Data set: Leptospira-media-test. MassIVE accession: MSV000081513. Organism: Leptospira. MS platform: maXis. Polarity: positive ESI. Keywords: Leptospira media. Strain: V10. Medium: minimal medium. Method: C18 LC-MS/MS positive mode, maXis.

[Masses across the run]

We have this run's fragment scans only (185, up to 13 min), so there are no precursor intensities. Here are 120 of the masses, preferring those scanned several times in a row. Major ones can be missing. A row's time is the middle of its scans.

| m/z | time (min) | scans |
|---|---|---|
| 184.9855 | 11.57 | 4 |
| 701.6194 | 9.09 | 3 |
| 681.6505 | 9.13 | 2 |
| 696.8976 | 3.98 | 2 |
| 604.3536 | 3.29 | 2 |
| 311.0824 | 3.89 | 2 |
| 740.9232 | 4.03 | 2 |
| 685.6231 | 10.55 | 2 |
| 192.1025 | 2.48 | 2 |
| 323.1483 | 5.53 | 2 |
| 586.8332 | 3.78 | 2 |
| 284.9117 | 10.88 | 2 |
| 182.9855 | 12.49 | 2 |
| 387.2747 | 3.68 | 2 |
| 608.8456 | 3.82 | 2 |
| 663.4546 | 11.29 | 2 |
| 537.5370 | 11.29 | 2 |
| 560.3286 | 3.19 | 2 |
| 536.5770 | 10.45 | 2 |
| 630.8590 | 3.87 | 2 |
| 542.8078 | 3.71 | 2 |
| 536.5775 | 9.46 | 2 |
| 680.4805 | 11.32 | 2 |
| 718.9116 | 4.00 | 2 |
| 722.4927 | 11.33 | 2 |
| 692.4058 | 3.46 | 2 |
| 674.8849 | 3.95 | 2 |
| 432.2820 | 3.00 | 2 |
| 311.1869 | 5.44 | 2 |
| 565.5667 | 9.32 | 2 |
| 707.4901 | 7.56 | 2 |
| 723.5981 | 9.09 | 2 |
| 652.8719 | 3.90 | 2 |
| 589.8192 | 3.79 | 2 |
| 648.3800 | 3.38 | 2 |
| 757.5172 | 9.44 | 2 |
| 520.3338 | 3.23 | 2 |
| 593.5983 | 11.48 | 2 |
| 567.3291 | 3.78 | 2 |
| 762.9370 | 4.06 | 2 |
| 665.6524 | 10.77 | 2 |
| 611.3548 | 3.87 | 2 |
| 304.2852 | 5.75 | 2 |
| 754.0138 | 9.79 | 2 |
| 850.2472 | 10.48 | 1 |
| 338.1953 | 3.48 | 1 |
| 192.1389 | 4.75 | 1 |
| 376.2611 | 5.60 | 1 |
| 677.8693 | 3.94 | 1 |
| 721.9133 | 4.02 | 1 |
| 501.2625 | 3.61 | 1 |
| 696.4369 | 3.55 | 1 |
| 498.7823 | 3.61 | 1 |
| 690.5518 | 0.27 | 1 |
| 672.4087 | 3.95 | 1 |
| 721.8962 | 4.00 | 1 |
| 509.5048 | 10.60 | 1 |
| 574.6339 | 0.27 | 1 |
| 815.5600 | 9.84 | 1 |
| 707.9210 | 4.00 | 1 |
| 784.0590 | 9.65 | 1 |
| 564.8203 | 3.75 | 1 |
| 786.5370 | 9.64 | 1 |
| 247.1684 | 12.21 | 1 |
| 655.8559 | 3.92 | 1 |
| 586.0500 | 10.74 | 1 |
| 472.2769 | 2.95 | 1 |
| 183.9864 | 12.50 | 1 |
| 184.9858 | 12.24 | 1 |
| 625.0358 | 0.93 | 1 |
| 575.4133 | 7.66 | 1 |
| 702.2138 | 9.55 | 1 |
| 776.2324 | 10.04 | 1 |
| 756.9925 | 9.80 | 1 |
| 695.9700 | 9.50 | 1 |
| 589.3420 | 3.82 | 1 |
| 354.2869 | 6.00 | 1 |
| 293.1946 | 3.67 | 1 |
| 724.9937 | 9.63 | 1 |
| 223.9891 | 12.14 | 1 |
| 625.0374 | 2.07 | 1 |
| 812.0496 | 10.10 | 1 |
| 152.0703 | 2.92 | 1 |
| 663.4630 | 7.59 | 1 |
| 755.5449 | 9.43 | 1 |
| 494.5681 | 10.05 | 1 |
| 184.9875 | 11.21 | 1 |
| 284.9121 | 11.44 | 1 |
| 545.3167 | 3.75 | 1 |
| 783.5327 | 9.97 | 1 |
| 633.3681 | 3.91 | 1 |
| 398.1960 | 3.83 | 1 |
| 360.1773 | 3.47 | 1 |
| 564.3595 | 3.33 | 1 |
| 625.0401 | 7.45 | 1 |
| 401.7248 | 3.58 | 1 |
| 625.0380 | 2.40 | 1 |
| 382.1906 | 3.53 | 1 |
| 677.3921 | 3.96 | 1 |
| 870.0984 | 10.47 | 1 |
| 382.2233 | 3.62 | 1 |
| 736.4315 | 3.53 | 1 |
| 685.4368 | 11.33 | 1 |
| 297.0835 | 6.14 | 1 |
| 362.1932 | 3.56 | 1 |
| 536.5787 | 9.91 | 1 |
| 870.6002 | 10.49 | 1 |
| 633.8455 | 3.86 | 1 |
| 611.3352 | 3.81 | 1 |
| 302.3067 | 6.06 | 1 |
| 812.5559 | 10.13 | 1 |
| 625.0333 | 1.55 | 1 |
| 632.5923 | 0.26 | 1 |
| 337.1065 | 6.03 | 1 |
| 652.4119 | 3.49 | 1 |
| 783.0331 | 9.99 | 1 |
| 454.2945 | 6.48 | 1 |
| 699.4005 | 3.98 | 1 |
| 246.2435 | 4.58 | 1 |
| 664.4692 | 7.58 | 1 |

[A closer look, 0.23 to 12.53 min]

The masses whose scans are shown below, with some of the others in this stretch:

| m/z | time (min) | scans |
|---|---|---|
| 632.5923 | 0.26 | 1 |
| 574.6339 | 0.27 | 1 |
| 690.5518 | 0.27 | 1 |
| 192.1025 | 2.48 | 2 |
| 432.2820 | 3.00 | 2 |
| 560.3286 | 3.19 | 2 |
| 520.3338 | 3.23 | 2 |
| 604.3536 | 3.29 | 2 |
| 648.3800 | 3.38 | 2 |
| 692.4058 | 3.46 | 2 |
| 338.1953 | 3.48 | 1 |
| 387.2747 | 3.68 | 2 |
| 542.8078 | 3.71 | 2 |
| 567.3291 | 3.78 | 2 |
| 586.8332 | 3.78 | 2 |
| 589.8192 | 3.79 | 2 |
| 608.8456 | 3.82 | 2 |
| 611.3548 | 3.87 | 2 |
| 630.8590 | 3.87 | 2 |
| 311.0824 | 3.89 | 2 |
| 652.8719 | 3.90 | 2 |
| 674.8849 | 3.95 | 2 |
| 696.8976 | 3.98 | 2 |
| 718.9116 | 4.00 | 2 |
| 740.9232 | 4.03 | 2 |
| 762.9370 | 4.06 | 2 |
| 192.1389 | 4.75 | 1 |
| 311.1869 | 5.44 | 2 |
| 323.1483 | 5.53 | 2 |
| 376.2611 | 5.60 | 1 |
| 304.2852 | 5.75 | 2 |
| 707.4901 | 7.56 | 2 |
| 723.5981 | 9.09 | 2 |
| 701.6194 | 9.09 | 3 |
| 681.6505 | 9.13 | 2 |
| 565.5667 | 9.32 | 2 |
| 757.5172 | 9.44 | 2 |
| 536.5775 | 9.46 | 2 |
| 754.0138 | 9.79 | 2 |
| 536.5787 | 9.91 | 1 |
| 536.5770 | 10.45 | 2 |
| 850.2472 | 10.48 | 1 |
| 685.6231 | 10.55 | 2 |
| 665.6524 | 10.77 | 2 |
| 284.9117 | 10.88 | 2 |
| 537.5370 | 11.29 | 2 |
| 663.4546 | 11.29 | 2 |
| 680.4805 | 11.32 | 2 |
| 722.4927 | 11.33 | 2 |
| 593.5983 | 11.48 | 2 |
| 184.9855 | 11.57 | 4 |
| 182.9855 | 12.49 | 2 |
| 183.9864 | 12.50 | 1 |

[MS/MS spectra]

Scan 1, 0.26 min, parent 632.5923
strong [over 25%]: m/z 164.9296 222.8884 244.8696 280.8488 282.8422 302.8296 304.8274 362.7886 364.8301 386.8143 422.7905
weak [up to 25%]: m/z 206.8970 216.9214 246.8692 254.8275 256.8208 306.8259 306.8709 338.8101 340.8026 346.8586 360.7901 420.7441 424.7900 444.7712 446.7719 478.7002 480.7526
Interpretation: Reads as inorganic or metal-containing ion. Confidence 0.80.

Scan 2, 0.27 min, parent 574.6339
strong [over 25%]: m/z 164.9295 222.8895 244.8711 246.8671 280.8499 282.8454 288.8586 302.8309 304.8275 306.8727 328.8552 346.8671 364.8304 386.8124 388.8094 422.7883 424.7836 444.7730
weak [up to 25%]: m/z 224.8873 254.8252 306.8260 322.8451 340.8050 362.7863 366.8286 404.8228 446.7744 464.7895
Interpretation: Reads as inorganic or metal-containing ion. Confidence 0.80.

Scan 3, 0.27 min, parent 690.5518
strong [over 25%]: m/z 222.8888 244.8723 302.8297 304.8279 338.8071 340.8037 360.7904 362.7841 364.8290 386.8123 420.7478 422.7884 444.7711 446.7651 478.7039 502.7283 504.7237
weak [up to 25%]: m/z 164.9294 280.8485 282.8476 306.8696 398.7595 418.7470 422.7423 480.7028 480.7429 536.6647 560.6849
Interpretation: Reads as inorganic or metal-containing ion. Confidence 0.80.

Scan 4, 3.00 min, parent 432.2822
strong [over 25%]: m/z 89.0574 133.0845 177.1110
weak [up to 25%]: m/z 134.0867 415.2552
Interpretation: Losses from the precursor: NH3 to 415.2552. No formula scored well. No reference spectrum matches.

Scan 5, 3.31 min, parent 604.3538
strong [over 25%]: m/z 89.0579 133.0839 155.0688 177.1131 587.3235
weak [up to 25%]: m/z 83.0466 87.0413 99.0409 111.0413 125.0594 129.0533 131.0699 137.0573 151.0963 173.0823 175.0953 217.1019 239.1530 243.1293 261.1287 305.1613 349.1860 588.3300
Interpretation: Ion formula C26H54NO14+; adduct and structure open. A better scan would help confirm this.

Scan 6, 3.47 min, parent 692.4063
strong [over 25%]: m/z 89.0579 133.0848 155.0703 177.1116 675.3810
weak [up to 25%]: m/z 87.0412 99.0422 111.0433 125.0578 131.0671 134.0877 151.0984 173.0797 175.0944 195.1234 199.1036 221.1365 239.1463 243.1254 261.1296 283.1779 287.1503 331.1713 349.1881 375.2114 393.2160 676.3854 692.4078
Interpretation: Ion formula C30H62NO16+; adduct and structure open. A better scan would help confirm this.

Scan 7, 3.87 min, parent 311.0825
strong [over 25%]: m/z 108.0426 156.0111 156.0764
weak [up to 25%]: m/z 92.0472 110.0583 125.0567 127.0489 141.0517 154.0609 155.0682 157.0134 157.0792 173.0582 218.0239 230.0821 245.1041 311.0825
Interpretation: Likely Sulfadimethoxine, COc1cc(NS(=O)(=O)c2ccc(N)cc2)nc(OC)n1 (C12H14N4O4S, [M+H]+). Confidence 0.79.
Possible structures for C12H14N4O4S [M+H]+ (probability):
  Sulfadimethoxine, COc1cc(NS(=O)(=O)c2ccc(N)cc2)nc(OC)n1 (0.79)
  sulphamoprine, COc1cc(OC)nc(NS(=O)(=O)c2ccc(N)cc2)n1 (0.09)
  Sulfadoxine, COc1ncnc(NS(=O)(=O)c2ccc(N)cc2)c1OC (0.05)
  other (0.07)
Peak assignments:
  311.0825 = C12H15N4O4S+ precursor
  245.1041 = C12H13N4O2+
  218.0239 = C6H8N3O4S+
  156.0764 = C6H10N3O2+
  156.0111 = C6H6NO2S+
  154.0609 = C6H8N3O2+

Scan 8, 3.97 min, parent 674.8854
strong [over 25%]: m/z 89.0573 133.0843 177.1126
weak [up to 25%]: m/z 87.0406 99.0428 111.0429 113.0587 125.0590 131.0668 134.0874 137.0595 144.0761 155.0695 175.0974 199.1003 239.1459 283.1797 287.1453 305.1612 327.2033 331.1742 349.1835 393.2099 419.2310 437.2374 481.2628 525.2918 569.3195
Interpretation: By mass alone: 144.0761 C5H10N3O2+. No formula scored well. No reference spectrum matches.

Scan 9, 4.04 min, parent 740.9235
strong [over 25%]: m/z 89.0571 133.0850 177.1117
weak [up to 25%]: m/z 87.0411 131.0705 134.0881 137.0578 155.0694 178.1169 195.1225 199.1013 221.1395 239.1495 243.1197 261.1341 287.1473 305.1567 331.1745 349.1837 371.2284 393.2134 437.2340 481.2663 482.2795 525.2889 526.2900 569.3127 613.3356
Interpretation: By mass alone: 131.0705 C6H11O3+. No formula scored well. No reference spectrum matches.

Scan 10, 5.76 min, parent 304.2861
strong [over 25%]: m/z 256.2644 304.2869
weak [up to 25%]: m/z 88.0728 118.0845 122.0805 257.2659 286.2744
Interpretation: [M+H]+ of C17H37NO3; a weak lead is N,N-bis(2-hydroxyethyl)tridecan-1-amine oxide, CCCCCCCCCCCCC[N+]([O-])(CCO)CCO or something close to it. Confidence 0.69.
Peak assignments:
  304.2869 = C17H38NO3+ precursor
  286.2744 = C17H36NO2+
  256.2644 = C16H34NO+

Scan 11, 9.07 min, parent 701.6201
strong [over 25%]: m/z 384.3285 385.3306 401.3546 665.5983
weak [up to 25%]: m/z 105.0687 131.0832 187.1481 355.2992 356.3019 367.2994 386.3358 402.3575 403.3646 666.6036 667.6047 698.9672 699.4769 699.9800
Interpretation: Tentative composition C44H81N2O4+. Confidence 0.67. Class: Fatty Acyls.
Possible structures for C44H80N2O4 [M+H]+ (probability):
  CCCCCCC(O)CCCCCCCCCCC(=O)NCc1cccc(CNC(=O)CCCCCCCCCCC(O)CCCCCC)c1 (0.28)
  CCCCCCC(O)CCCCCCCCCCC(=O)NCc1ccc(CNC(=O)CCCCCCCCCCC(O)CCCCCC)cc1 (0.17)
  CCCCCCCC(O)CCCCCCCCCC(=O)NCc1cccc(CNC(=O)CCCCCCCCCC(O)CCCCCCC)c1 (0.03)
  other (0.52)
Peak assignments:
  665.5983 = C44H77N2O2+
  401.3546 = C26H45N2O+
  355.2992 = C25H39O+

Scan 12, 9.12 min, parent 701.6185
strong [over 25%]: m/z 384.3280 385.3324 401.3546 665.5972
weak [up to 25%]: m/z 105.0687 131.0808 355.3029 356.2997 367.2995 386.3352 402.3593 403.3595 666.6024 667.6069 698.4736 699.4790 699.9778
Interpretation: Tentative composition C44H81N2O4+. Confidence 0.67.
Possible structures for C44H80N2O4 [M+H]+ (probability):
  CCCCCCC(O)CCCCCCCCCCC(=O)NCc1cccc(CNC(=O)CCCCCCCCCCC(O)CCCCCC)c1 (0.28)
  CCCCCCC(O)CCCCCCCCCCC(=O)NCc1ccc(CNC(=O)CCCCCCCCCCC(O)CCCCCC)cc1 (0.17)
  CCCCCCCC(O)CCCCCCCCCC(=O)NCc1cccc(CNC(=O)CCCCCCCCCC(O)CCCCCCC)c1 (0.03)
  other (0.52)
Peak assignments:
  665.5972 = C44H77N2O2+
  401.3546 = C26H45N2O+
  384.3280 = C26H42NO+

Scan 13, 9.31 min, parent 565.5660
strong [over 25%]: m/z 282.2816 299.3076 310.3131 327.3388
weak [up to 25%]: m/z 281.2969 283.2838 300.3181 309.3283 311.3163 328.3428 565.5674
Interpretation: Tentative composition C36H73N2O2+. This spectrum alone may not be enough to confirm it.

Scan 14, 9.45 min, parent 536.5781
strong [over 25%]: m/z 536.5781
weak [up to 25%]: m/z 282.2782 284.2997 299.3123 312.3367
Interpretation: Tentative composition C36H74NO+. Confidence 0.90.
Possible structures for C36H73NO [M+H]+ (probability):
  N-octadecyloctadecanamide, CCCCCCCCCCCCCCCCCCNC(=O)CCCCCCCCCCCCCCCCC (0.33)
  16-methyl-N-(16-methylheptadecyl)heptadecanamide, CC(C)CCCCCCCCCCCCCCCNC(=O)CCCCCCCCCCCCCCC(C)C (0.05)
  other (0.62)
Peak assignments:
  536.5781 = C36H74NO+ precursor
  282.2782 = C18H36NO+

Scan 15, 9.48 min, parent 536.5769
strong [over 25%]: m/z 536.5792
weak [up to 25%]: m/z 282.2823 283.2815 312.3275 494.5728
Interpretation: Ion formula C36H74NO+; adduct and structure open.

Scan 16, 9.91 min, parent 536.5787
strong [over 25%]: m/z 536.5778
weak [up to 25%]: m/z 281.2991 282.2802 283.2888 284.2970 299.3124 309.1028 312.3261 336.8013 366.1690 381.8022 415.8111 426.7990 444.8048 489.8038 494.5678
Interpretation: Tentative composition C36H74NO+. This spectrum alone may not be enough to confirm it.

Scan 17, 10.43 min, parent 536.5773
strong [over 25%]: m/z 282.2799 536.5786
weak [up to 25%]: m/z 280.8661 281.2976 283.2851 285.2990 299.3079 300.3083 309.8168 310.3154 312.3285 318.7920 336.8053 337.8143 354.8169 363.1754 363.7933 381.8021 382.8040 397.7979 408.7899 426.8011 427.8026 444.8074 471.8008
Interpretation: Reads as inorganic or metal-containing ion. Confidence 0.80.

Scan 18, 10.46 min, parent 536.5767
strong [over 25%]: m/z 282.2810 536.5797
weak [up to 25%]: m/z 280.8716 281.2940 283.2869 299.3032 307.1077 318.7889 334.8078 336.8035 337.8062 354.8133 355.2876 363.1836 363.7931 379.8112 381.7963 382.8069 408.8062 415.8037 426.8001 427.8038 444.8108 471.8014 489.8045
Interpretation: Reads as inorganic or metal-containing ion. Confidence 0.80.

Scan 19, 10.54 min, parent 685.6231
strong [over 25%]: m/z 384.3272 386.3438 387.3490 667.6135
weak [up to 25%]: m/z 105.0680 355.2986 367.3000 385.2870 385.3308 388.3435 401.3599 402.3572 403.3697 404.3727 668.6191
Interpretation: Tentative composition C44H81N2O3+. Confidence 0.59.
Possible structures for C44H80N2O3 [M+H]+ (probability):
  CCCCCCCCCCCCCCCCCC(=O)NCc1cccc(CNC(=O)CCCCCCCCCCC(O)CCCCCC)c1 (0.26)
  other (0.74)
Peak assignments:
  668.6191 = C44H80N2O2+•
  667.6135 = C44H79N2O2+
  403.3697 = C26H47N2O+
  386.3438 = C26H44NO+
  384.3272 = C26H42NO+
  355.2986 = C25H39O+

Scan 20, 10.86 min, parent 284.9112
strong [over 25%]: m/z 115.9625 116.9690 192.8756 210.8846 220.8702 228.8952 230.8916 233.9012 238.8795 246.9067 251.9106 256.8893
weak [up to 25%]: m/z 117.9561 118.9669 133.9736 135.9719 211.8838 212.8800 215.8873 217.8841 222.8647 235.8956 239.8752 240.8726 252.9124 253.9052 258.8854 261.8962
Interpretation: Reads as inorganic or metal-containing ion. Confidence 0.80.

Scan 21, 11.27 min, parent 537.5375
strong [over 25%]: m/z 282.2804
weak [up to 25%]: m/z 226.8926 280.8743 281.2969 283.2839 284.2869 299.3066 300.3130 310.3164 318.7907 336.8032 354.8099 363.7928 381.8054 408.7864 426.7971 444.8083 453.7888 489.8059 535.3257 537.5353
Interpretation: [M+H]+ of C34H68N2O2; a weak lead is N-[2-(hexadecanoylamino)ethyl]hexadecanamide, CCCCCCCCCCCCCCCC(=O)NCCNC(=O)CCCCCCCCCCCCCCC or something close to it. A better scan would help confirm this. Confidence 0.64.
Peak assignments:
  537.5353 = C34H69N2O2+ precursor
  299.3066 = C18H39N2O+
  282.2804 = C18H36NO+

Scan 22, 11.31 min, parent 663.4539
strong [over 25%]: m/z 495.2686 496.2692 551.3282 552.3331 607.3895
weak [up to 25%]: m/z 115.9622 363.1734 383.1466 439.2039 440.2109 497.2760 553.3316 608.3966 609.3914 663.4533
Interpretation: [M+H]+, C42H63O4P, CC(C)(C)c1ccc(OP(=O)(Oc2ccc(C(C)(C)C)cc2C(C)(C)C)Oc2ccc(C(C)(C)C)cc2C(C)(C)C)c(C(C)(C)C)c1, Tris(2,4-di-tert-butylphenyl)phosphate [level 2].
Peak assignments:
  663.4533 = C42H64O4P+ precursor
  608.3966 = C38H57O4P+•
  607.3895 = C38H56O4P+
  551.3282 = C34H48O4P+
  495.2686 = C30H40O4P+
  439.2039 = C26H32O4P+

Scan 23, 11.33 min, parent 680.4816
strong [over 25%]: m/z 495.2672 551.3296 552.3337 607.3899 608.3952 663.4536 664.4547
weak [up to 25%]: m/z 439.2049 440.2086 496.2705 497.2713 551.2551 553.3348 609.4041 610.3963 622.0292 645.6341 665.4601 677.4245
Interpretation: Elutes with scan 22, and the two masses fit one molecule, C42H63O4P, as [M+H]+ there and [M+NH4]+ here. Likely Tris(2,4-di-tert-butylphenyl)phosphate, CC(C)(C)c1ccc(OP(=O)(Oc2ccc(C(C)(C)C)cc2C(C)(C)C)Oc2ccc(C(C)(C)C)cc2C(C)(C)C)c(C(C)(C)C)c1 (C42H63O4P, [M+NH4]+). Confidence 0.80. Class: Organic phosphoric acids and derivatives.
Possible structures for C42H63O4P [M+NH4]+ (probability):
  Tris(2,4-di-tert-butylphenyl)phosphate, CC(C)(C)c1ccc(OP(=O)(Oc2ccc(C(C)(C)C)cc2C(C)(C)C)Oc2ccc(C(C)(C)C)cc2C(C)(C)C)c(C(C)(C)C)c1 (0.80)
  other (0.20)
Peak assignments:
  663.4536 = C42H64O4P+
  609.4041 = C38H58O4P+
  607.3899 = C38H56O4P+
  551.3296 = C34H48O4P+
  495.2672 = C30H40O4P+
  439.2049 = C26H32O4P+

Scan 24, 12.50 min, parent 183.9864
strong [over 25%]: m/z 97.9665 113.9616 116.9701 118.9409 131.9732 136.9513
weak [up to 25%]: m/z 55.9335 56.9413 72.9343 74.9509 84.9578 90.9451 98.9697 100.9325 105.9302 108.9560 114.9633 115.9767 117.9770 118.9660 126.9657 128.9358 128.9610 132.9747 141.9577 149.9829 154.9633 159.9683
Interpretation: Reads as inorganic or metal-containing ion. Confidence 0.80.

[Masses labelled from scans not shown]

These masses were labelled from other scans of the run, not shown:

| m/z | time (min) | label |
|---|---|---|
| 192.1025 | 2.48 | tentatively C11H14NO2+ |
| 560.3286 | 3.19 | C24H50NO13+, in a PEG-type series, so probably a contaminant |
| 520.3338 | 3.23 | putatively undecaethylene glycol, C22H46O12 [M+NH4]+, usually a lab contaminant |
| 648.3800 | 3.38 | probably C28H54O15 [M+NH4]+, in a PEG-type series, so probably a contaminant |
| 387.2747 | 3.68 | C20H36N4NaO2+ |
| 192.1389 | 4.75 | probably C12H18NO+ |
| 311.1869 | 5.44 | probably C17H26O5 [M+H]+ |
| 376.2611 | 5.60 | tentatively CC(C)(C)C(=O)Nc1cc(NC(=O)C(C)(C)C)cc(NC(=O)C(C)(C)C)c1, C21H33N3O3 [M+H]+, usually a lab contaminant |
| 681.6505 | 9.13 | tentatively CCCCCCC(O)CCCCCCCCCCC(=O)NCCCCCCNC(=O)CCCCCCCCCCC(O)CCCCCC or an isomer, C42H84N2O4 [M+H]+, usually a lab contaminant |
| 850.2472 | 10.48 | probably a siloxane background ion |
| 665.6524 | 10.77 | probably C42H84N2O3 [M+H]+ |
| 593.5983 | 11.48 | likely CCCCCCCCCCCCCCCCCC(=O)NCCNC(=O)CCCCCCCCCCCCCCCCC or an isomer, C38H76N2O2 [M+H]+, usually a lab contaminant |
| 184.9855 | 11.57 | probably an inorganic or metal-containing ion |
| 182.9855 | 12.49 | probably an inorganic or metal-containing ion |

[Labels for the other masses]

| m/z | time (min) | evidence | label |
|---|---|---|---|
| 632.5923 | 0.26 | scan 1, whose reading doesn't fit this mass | unknown |
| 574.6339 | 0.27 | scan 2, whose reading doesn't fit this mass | unknown |
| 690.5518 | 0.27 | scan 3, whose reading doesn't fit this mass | unknown |
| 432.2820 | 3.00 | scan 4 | unknown |
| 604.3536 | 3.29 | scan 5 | probably C26H54NO14+, in a PEG-type series, so probably a contaminant |
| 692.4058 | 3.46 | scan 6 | probably C30H62NO16+, in a PEG-type series, so probably a contaminant |
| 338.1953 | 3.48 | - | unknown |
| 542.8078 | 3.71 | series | probably an ethoxylated polymer, one of a series 44.026 Da apart in neutral mass |
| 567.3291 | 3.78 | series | probably an ethoxylated polymer, one of a series 44.026 Da apart in neutral mass |
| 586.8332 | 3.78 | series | probably an ethoxylated polymer, one of a series 44.026 Da apart in neutral mass |
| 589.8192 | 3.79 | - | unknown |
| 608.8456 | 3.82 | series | probably an ethoxylated polymer, one of a series 44.026 Da apart in neutral mass |
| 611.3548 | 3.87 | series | probably an ethoxylated polymer, one of a series 44.026 Da apart in neutral mass |
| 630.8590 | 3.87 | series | probably an ethoxylated polymer, one of a series 44.026 Da apart in neutral mass |
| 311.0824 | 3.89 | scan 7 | likely Sulfadimethoxine, C12H14N4O4S [M+H]+, often an added standard |
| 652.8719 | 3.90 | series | probably an ethoxylated polymer, one of a series 44.026 Da apart in neutral mass |
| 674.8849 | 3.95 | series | probably an ethoxylated polymer, one of a series 44.026 Da apart in neutral mass |
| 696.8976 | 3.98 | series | probably an ethoxylated polymer, one of a series 44.026 Da apart in neutral mass |
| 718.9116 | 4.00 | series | probably an ethoxylated polymer, one of a series 44.026 Da apart in neutral mass |
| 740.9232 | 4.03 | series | probably an ethoxylated polymer, one of a series 44.026 Da apart in neutral mass |
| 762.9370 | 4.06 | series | probably an ethoxylated polymer, one of a series 44.026 Da apart in neutral mass |
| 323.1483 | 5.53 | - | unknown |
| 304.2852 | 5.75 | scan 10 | tentatively N,N-bis(2-hydroxyethyl)tridecan-1-amine oxide or an isomer, C17H37NO3 [M+H]+, usually a lab contaminant |
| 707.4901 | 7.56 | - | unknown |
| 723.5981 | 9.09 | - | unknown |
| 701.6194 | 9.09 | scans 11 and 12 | tentatively C44H81N2O4+ |
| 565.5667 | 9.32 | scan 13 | tentatively C36H73N2O2+ |
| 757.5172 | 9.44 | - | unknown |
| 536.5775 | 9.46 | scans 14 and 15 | tentatively C36H74NO+ |
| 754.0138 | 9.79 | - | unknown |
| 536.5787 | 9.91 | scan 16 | tentatively C36H74NO+ |
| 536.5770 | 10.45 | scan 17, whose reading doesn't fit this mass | unknown |
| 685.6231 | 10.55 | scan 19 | tentatively C44H81N2O3+ |
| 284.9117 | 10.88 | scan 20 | probably an inorganic or metal-containing ion |
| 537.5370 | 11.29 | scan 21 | tentatively N-[2-(hexadecanoylamino)ethyl]hexadecanamide or an isomer, C34H68N2O2 [M+H]+, usually a lab contaminant |
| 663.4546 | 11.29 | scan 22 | putatively Tris(2,4-di-tert-butylphenyl)phosphate, C42H63O4P [M+H]+, usually a lab contaminant |
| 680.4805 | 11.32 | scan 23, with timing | probably [M+NH4]+ of the molecule that gives 663.4546 (putatively Tris(2,4-di-tert-butylphenyl)phosphate), usually a lab contaminant |
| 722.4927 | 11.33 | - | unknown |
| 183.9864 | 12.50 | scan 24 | probably an inorganic or metal-containing ion |

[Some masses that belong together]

- At 11.29 min, 2 masses probably come from one molecule, putatively Tris(2,4-di-tert-butylphenyl)phosphate (C42H63O4P), usually a lab contaminant: 663.4546 [M+H]+ and 680.4805 [M+NH4]+.